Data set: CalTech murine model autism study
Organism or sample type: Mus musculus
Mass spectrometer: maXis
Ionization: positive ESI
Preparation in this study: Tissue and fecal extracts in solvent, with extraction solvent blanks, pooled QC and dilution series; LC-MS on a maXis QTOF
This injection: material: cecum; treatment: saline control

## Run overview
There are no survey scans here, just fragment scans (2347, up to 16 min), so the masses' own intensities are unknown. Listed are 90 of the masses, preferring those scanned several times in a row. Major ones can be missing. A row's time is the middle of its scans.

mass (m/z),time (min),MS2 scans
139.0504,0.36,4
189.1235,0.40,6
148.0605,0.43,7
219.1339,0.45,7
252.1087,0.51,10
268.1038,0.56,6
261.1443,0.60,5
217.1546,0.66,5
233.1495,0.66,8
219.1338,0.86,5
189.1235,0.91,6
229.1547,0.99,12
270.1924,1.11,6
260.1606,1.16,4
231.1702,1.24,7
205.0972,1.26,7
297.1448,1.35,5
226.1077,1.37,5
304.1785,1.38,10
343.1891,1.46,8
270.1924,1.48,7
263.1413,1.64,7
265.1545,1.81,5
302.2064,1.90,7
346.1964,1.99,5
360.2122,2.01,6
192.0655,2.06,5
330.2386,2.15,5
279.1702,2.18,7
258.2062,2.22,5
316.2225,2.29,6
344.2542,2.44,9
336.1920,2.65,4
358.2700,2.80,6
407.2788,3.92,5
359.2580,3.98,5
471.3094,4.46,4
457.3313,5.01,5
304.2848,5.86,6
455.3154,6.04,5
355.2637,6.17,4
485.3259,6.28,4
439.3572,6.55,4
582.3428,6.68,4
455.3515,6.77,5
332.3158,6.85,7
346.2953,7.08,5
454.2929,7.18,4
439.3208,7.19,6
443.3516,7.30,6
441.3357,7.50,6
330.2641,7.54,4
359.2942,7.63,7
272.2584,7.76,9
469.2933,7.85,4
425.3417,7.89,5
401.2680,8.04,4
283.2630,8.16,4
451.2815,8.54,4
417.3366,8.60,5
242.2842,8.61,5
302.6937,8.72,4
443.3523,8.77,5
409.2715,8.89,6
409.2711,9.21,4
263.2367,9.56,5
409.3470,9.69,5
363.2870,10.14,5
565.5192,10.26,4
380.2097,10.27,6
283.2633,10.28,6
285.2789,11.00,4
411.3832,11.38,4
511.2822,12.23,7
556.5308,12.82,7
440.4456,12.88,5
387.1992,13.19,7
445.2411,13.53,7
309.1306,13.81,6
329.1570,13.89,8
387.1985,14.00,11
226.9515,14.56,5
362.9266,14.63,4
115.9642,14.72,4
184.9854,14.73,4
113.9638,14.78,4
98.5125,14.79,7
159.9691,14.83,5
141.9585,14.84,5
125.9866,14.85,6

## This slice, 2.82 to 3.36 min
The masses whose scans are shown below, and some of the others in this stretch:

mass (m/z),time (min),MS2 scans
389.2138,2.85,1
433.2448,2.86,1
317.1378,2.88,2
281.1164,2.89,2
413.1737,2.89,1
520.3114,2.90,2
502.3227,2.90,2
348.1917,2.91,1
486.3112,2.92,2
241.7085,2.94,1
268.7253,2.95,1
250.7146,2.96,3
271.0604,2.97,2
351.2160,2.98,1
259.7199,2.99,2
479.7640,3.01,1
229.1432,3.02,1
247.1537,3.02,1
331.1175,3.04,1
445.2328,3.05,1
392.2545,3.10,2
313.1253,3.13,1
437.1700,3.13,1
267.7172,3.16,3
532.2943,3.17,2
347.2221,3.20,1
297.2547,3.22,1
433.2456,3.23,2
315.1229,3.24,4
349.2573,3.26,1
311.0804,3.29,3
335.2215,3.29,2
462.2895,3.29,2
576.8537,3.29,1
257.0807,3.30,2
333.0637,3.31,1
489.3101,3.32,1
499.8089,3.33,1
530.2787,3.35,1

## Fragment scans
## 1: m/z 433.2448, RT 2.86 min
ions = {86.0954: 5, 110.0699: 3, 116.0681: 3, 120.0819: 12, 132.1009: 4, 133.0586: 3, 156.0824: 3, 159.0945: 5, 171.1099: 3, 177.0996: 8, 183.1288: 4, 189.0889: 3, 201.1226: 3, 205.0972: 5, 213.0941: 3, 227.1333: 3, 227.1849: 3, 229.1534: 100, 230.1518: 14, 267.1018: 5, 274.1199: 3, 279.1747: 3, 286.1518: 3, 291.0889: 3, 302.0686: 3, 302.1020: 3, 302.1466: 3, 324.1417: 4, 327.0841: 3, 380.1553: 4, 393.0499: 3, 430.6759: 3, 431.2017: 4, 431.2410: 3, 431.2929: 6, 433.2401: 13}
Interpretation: Tentative composition C22H33N4O5+.

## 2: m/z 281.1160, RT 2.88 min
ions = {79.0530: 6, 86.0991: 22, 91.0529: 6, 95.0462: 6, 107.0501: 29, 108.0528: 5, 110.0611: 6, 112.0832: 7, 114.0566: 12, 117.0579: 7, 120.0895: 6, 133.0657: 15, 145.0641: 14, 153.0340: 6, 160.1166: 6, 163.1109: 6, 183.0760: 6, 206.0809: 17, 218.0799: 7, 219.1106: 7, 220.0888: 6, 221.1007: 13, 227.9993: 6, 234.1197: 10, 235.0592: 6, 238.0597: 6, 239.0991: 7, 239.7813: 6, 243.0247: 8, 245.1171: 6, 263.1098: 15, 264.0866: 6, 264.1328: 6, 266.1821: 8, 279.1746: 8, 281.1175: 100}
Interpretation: Tentative composition C18H17O3+. This scan alone may not settle the call.

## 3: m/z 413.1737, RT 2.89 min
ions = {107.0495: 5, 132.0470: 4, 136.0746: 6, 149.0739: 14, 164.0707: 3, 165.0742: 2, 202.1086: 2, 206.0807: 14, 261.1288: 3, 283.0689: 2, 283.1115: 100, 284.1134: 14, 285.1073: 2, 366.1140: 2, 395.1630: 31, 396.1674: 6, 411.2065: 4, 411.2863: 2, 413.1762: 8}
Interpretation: Likely formula C19H28N2O6S ([M+H]+, ion C19H29N2O6S+).
Annotated peaks:
- m/z 107.0495 C7H7O+
- m/z 149.0739 C5H13N2OS+
- m/z 206.0807 C11H12NO3+
- m/z 283.1115 C13H19N2O3S+
- m/z 395.1630 C19H27N2O5S+ (H2O lost)
- m/z 413.1762 precursor
Candidates for C19H28N2O6S [M+H]+, with the chance of each:
- CC(C)(CO)C(O)C(=O)NCCC(=O)NCCSC(=O)Cc1ccc(O)cc1 (in silico), p=0.19
- not listed, p=0.81

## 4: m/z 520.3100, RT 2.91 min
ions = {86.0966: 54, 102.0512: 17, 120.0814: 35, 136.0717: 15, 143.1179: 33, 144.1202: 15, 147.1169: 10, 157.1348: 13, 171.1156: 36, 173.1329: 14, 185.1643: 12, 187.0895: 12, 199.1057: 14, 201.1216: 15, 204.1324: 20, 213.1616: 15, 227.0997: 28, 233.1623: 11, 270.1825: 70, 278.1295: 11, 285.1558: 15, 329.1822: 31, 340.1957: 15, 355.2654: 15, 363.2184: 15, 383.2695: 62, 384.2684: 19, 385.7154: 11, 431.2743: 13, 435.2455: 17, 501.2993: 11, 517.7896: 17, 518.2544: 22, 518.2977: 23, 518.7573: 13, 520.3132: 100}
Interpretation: Small ions: 173.1329 C13H17+, 147.1169 C11H15+, 143.1179 C7H15N2O+, 86.0966 C5H12N+.

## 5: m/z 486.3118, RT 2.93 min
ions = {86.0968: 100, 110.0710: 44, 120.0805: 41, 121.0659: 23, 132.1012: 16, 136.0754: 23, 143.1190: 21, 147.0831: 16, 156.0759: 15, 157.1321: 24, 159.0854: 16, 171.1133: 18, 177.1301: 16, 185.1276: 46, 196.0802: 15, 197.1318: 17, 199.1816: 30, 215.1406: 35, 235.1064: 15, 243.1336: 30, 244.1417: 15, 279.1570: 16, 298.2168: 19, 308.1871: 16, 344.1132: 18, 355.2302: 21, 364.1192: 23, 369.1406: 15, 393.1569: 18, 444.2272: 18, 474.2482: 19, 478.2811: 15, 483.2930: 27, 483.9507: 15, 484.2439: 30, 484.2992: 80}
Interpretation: Small ions: 171.1133 C8H15N2O2+, 136.0754 C8H10NO+, 120.0805 C8H10N+, 110.0710 C5H8N3+, 86.0968 C5H12N+.

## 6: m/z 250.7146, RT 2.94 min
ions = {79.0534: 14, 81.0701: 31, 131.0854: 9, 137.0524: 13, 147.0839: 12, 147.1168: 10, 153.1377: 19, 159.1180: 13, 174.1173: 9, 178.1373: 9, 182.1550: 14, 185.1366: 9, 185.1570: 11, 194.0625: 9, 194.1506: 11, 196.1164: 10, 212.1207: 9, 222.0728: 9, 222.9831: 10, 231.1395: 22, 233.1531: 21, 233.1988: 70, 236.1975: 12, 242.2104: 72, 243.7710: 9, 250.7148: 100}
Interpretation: No annotation.

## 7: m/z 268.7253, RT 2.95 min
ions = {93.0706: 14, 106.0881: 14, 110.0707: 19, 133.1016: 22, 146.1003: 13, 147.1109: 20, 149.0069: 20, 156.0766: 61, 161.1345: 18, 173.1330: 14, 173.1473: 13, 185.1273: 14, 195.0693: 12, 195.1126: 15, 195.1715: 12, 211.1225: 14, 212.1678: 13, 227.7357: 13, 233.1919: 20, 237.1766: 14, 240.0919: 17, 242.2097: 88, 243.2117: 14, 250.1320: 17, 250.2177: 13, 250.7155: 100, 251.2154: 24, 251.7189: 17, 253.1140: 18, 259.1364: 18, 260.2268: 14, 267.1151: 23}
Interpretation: Mass differences fit H2O to 250.7155.

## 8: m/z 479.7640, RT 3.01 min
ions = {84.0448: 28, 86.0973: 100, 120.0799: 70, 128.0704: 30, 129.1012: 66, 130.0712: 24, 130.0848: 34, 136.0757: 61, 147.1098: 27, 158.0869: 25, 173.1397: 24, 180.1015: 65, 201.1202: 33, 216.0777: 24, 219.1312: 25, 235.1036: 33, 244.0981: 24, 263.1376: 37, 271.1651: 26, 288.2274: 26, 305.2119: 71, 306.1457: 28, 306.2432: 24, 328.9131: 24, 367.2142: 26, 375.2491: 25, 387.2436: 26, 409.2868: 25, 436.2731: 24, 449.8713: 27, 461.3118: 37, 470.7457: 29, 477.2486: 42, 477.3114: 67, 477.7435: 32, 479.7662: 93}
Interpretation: Small ions: 173.1397 C7H17N4O+, 136.0757 C8H10NO+, 128.0704 C6H10NO2+, 84.0448 C4H6NO+.

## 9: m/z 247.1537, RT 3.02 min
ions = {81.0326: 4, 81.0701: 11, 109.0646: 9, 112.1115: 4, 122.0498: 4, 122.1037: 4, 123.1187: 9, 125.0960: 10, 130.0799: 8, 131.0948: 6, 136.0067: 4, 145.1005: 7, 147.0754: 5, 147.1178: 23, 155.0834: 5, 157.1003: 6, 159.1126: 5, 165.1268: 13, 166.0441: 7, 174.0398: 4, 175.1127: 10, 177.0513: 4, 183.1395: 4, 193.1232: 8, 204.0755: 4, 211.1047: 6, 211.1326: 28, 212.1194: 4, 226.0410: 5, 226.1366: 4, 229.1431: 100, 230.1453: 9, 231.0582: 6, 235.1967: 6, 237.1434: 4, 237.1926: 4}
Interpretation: Likely formula C12H22O5 ([M+H]+, ion C12H23O5+).
Annotated peaks:
- m/z 81.0326 C5H5O+
- m/z 81.0701 C6H9+
- m/z 109.0646 C7H9O+
- m/z 125.0960 C8H13O+
- m/z 145.1005 C11H13+
- m/z 147.1178 C11H15+
- m/z 157.1003 C12H13+
- m/z 165.1268 C11H17O+
- m/z 175.1127 C12H15O+
- m/z 193.1232 C12H17O2+ (3 H2O lost)
- m/z 211.1326 C12H19O3+ (2 H2O lost)
- m/z 229.1431 C12H21O4+ (H2O lost)

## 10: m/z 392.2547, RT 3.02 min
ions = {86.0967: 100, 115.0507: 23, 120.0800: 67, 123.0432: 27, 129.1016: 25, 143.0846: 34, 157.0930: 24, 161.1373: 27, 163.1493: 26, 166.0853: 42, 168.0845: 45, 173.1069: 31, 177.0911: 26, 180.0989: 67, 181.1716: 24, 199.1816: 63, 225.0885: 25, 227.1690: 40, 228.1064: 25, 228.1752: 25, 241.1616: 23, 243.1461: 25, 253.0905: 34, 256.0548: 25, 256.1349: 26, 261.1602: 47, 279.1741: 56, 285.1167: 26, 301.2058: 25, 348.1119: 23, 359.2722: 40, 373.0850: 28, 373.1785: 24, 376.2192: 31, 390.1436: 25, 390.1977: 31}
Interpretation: Tentative composition C21H34N3O4+.

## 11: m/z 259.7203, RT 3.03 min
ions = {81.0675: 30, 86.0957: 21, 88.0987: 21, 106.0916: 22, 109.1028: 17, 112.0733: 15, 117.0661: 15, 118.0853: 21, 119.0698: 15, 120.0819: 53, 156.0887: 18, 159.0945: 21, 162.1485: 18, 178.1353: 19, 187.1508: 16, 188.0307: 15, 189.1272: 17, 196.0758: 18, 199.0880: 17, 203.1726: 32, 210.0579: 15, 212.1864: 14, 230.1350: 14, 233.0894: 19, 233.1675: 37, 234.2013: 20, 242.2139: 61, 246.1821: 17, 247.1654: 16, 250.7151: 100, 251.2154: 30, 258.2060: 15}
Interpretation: Unassigned.

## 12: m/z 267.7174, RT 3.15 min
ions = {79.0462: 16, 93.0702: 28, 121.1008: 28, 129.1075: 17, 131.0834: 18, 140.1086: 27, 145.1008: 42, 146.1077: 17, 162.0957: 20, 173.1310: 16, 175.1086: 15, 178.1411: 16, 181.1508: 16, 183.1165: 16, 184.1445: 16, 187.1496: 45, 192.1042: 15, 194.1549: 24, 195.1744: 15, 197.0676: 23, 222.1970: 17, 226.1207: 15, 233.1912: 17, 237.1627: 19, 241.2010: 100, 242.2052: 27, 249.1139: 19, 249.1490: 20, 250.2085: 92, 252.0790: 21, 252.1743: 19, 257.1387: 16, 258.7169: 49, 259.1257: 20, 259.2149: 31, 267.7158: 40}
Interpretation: No annotation.

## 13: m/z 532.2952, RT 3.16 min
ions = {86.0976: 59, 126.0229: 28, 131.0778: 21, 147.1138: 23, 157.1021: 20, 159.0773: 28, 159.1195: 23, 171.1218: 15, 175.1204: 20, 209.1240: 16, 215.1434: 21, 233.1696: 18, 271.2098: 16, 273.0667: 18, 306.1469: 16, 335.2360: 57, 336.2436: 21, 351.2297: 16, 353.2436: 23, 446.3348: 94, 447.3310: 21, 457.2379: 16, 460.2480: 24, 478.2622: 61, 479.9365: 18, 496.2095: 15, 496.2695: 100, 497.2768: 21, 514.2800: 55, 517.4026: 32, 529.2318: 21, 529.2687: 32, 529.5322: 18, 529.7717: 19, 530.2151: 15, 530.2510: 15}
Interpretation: Tentative composition C26H46NO8S+. This scan alone may not settle the call.

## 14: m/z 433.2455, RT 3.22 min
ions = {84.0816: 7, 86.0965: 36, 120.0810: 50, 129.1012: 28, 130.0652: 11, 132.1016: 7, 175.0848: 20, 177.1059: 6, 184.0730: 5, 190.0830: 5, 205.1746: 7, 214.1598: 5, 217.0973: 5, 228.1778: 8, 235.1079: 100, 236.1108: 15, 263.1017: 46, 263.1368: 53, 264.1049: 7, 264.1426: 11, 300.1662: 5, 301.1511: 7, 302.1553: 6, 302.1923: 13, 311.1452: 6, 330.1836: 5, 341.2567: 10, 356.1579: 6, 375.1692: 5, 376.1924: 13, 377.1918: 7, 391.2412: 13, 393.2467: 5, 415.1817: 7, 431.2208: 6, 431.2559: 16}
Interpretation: Small ions: 132.1016 C6H14NO2+, 130.0652 C9H8N+, 120.0810 C8H10N+, 86.0965 C5H12N+.

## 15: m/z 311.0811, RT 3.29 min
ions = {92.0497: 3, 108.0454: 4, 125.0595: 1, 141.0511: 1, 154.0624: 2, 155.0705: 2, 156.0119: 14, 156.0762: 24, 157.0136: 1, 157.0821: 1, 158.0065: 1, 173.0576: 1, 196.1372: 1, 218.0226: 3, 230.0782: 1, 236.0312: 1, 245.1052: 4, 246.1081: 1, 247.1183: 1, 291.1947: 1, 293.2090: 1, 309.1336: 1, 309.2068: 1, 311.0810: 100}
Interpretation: C12H14N4O4S, seen as [M+H]+. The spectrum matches Sulfadimethoxine, COc1cc(NS(=O)(=O)c2ccc(N)cc2)nc(OC)n1 (MSI level 2). Alternative with the same formula: Sulfadoxine (COc1ncnc(NS(=O)(=O)c2ccc(N)cc2)c1OC).
Annotated peaks:
- m/z 92.0497 C6H6N+
- m/z 108.0454 C6H6NO+
- m/z 155.0705 C8H11O3+
- m/z 156.0119 C6H6NO2S+
- m/z 156.0762 C6H10N3O2+
- m/z 218.0226 C6H8N3O4S+ (C6H7N lost)
- m/z 247.1183 C12H15N4O2+ (O2S lost)
- m/z 311.0810 precursor

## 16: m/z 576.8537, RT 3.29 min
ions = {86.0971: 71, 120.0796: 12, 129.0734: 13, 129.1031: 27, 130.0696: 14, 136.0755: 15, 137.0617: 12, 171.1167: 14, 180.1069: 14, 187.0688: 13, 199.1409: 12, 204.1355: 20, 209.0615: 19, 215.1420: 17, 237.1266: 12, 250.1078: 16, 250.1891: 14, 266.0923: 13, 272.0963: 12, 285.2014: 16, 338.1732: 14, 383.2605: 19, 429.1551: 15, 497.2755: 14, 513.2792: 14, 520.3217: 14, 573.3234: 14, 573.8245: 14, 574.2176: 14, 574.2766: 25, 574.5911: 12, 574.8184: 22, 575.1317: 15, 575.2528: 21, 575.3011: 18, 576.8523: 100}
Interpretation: Small ions: 171.1167 C13H15+, 136.0755 C8H10NO+.

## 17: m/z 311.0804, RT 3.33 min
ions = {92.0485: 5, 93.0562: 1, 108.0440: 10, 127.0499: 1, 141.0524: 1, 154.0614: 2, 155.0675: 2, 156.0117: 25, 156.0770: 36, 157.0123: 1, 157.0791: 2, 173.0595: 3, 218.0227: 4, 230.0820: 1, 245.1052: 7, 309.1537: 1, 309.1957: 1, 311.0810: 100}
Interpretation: Neutral formula C12H14N4O4S ([M+H]+); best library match Sulfadimethoxine, SMILES COc1cc(NS(=O)(=O)c2ccc(N)cc2)nc(OC)n1. Could also be Sulfadoxine (COc1ncnc(NS(=O)(=O)c2ccc(N)cc2)c1OC). Class: Benzenoids / Benzene and substituted derivatives.
Annotated peaks:
- m/z 92.0485 C6H6N+
- m/z 108.0440 C6H6NO+
- m/z 127.0499 C5H7N2O2+
- m/z 154.0614 C6H8N3O2+
- m/z 156.0117 C6H6NO2S+
- m/z 156.0770 C6H10N3O2+
- m/z 218.0227 C6H8N3O4S+ (C6H7N lost)
- m/z 311.0810 precursor

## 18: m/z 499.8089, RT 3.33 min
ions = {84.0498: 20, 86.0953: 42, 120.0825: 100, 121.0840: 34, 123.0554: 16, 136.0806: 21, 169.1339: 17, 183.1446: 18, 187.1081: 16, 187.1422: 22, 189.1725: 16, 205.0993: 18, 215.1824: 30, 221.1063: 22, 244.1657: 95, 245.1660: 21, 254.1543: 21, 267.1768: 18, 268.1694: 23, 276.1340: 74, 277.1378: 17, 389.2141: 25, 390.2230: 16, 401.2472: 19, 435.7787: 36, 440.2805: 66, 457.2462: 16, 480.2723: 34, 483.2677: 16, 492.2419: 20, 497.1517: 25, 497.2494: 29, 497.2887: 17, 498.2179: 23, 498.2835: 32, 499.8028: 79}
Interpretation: Small ions: 169.1339 C9H17N2O+, 123.0554 C6H7N2O+.

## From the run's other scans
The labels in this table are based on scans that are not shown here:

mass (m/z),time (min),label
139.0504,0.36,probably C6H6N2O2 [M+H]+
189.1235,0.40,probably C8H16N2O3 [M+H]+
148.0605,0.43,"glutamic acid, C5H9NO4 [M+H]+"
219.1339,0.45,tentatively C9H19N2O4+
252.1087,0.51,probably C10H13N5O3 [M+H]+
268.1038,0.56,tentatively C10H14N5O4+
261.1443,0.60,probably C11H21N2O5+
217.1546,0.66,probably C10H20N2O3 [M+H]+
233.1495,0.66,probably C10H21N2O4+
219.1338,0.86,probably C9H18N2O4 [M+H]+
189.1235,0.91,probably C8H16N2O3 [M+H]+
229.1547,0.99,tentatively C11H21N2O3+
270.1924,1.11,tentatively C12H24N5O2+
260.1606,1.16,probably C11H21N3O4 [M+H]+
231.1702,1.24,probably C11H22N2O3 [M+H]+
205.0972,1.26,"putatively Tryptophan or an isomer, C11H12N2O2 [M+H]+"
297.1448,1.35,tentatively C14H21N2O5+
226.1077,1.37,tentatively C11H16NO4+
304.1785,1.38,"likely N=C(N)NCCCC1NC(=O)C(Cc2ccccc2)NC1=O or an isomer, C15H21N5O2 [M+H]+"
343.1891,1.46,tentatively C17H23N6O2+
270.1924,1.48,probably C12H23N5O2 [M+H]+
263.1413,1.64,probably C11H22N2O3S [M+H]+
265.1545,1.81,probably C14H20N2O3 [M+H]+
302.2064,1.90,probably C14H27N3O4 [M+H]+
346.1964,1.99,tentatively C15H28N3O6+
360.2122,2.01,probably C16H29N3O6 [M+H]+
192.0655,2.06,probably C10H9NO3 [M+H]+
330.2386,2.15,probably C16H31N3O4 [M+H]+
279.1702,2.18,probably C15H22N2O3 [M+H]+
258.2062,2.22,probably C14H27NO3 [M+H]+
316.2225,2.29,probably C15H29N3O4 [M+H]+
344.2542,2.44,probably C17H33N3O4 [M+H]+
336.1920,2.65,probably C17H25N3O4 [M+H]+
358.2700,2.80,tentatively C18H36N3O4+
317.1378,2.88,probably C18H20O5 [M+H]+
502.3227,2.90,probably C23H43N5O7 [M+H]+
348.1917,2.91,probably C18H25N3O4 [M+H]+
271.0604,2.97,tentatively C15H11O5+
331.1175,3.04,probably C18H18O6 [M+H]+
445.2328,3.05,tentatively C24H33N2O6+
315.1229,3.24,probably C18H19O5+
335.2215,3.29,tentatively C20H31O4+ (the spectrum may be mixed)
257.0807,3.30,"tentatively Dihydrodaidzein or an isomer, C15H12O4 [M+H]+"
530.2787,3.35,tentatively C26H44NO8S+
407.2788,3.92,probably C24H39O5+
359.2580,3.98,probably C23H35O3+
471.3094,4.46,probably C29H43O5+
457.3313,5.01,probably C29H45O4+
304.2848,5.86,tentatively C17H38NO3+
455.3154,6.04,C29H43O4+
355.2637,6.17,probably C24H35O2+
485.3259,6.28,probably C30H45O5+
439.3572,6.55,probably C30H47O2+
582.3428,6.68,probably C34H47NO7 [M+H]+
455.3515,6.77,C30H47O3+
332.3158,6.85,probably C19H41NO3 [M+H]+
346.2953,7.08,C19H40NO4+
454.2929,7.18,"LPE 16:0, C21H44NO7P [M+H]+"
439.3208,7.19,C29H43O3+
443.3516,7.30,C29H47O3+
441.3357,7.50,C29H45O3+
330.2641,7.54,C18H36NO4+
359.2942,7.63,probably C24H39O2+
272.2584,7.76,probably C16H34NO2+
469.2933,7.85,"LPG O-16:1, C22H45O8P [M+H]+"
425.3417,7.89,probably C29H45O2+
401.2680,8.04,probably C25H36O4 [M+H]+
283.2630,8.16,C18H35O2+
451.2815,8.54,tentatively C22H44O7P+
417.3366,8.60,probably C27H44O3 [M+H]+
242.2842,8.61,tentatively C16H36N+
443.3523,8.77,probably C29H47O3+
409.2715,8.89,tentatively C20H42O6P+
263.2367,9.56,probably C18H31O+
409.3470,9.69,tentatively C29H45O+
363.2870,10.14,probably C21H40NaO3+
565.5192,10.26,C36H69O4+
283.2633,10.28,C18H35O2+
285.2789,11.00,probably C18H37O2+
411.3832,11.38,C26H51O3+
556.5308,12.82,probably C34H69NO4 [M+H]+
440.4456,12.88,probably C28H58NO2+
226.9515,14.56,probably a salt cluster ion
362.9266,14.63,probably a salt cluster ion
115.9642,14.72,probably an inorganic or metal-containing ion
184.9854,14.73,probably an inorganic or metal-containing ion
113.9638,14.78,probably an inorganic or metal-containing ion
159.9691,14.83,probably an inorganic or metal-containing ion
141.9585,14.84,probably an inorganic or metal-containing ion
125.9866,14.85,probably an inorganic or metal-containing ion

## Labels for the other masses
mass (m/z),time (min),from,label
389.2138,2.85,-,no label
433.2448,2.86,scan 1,tentatively C22H33N4O5+
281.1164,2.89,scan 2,tentatively C18H17O3+
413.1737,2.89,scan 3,probably C19H28N2O6S [M+H]+
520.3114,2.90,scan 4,no label
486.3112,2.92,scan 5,no label
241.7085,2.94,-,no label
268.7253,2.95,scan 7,no label
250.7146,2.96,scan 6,no label
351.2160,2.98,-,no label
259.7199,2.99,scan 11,no label
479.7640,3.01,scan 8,no label
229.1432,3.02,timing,probably [M+H-H2O]+ of the molecule that gives 247.1537 (C12H22O5)
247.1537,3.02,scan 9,probably C12H22O5 [M+H]+
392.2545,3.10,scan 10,tentatively C21H34N3O4+
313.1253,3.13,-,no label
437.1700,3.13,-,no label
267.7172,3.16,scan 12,no label
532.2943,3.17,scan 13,tentatively C26H46NO8S+
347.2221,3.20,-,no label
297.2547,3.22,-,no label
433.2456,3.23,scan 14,no label
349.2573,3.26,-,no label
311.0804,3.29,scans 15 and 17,"putatively Sulfadimethoxine or an isomer, C12H14N4O4S [M+H]+, often an added standard"
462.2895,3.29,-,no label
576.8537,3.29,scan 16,no label
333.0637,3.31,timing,"probably [M+Na]+ of the molecule that gives 311.0804 (putatively Sulfadimethoxine or an isomer), often an added standard"
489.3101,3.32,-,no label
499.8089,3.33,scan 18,no label
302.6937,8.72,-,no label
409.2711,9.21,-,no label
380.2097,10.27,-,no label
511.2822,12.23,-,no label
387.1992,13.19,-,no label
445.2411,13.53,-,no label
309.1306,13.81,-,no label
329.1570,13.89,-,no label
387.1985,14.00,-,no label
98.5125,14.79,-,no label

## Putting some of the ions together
- At 3.02 min, 2 masses probably come from one molecule, C12H22O5: 247.1537 [M+H]+ and 229.1432 [M+H-H2O]+.
- At 3.29 min, 2 masses probably come from one molecule, putatively Sulfadimethoxine or an isomer (C12H14N4O4S), often an added standard: 311.0804 [M+H]+ and 333.0637 [M+Na]+.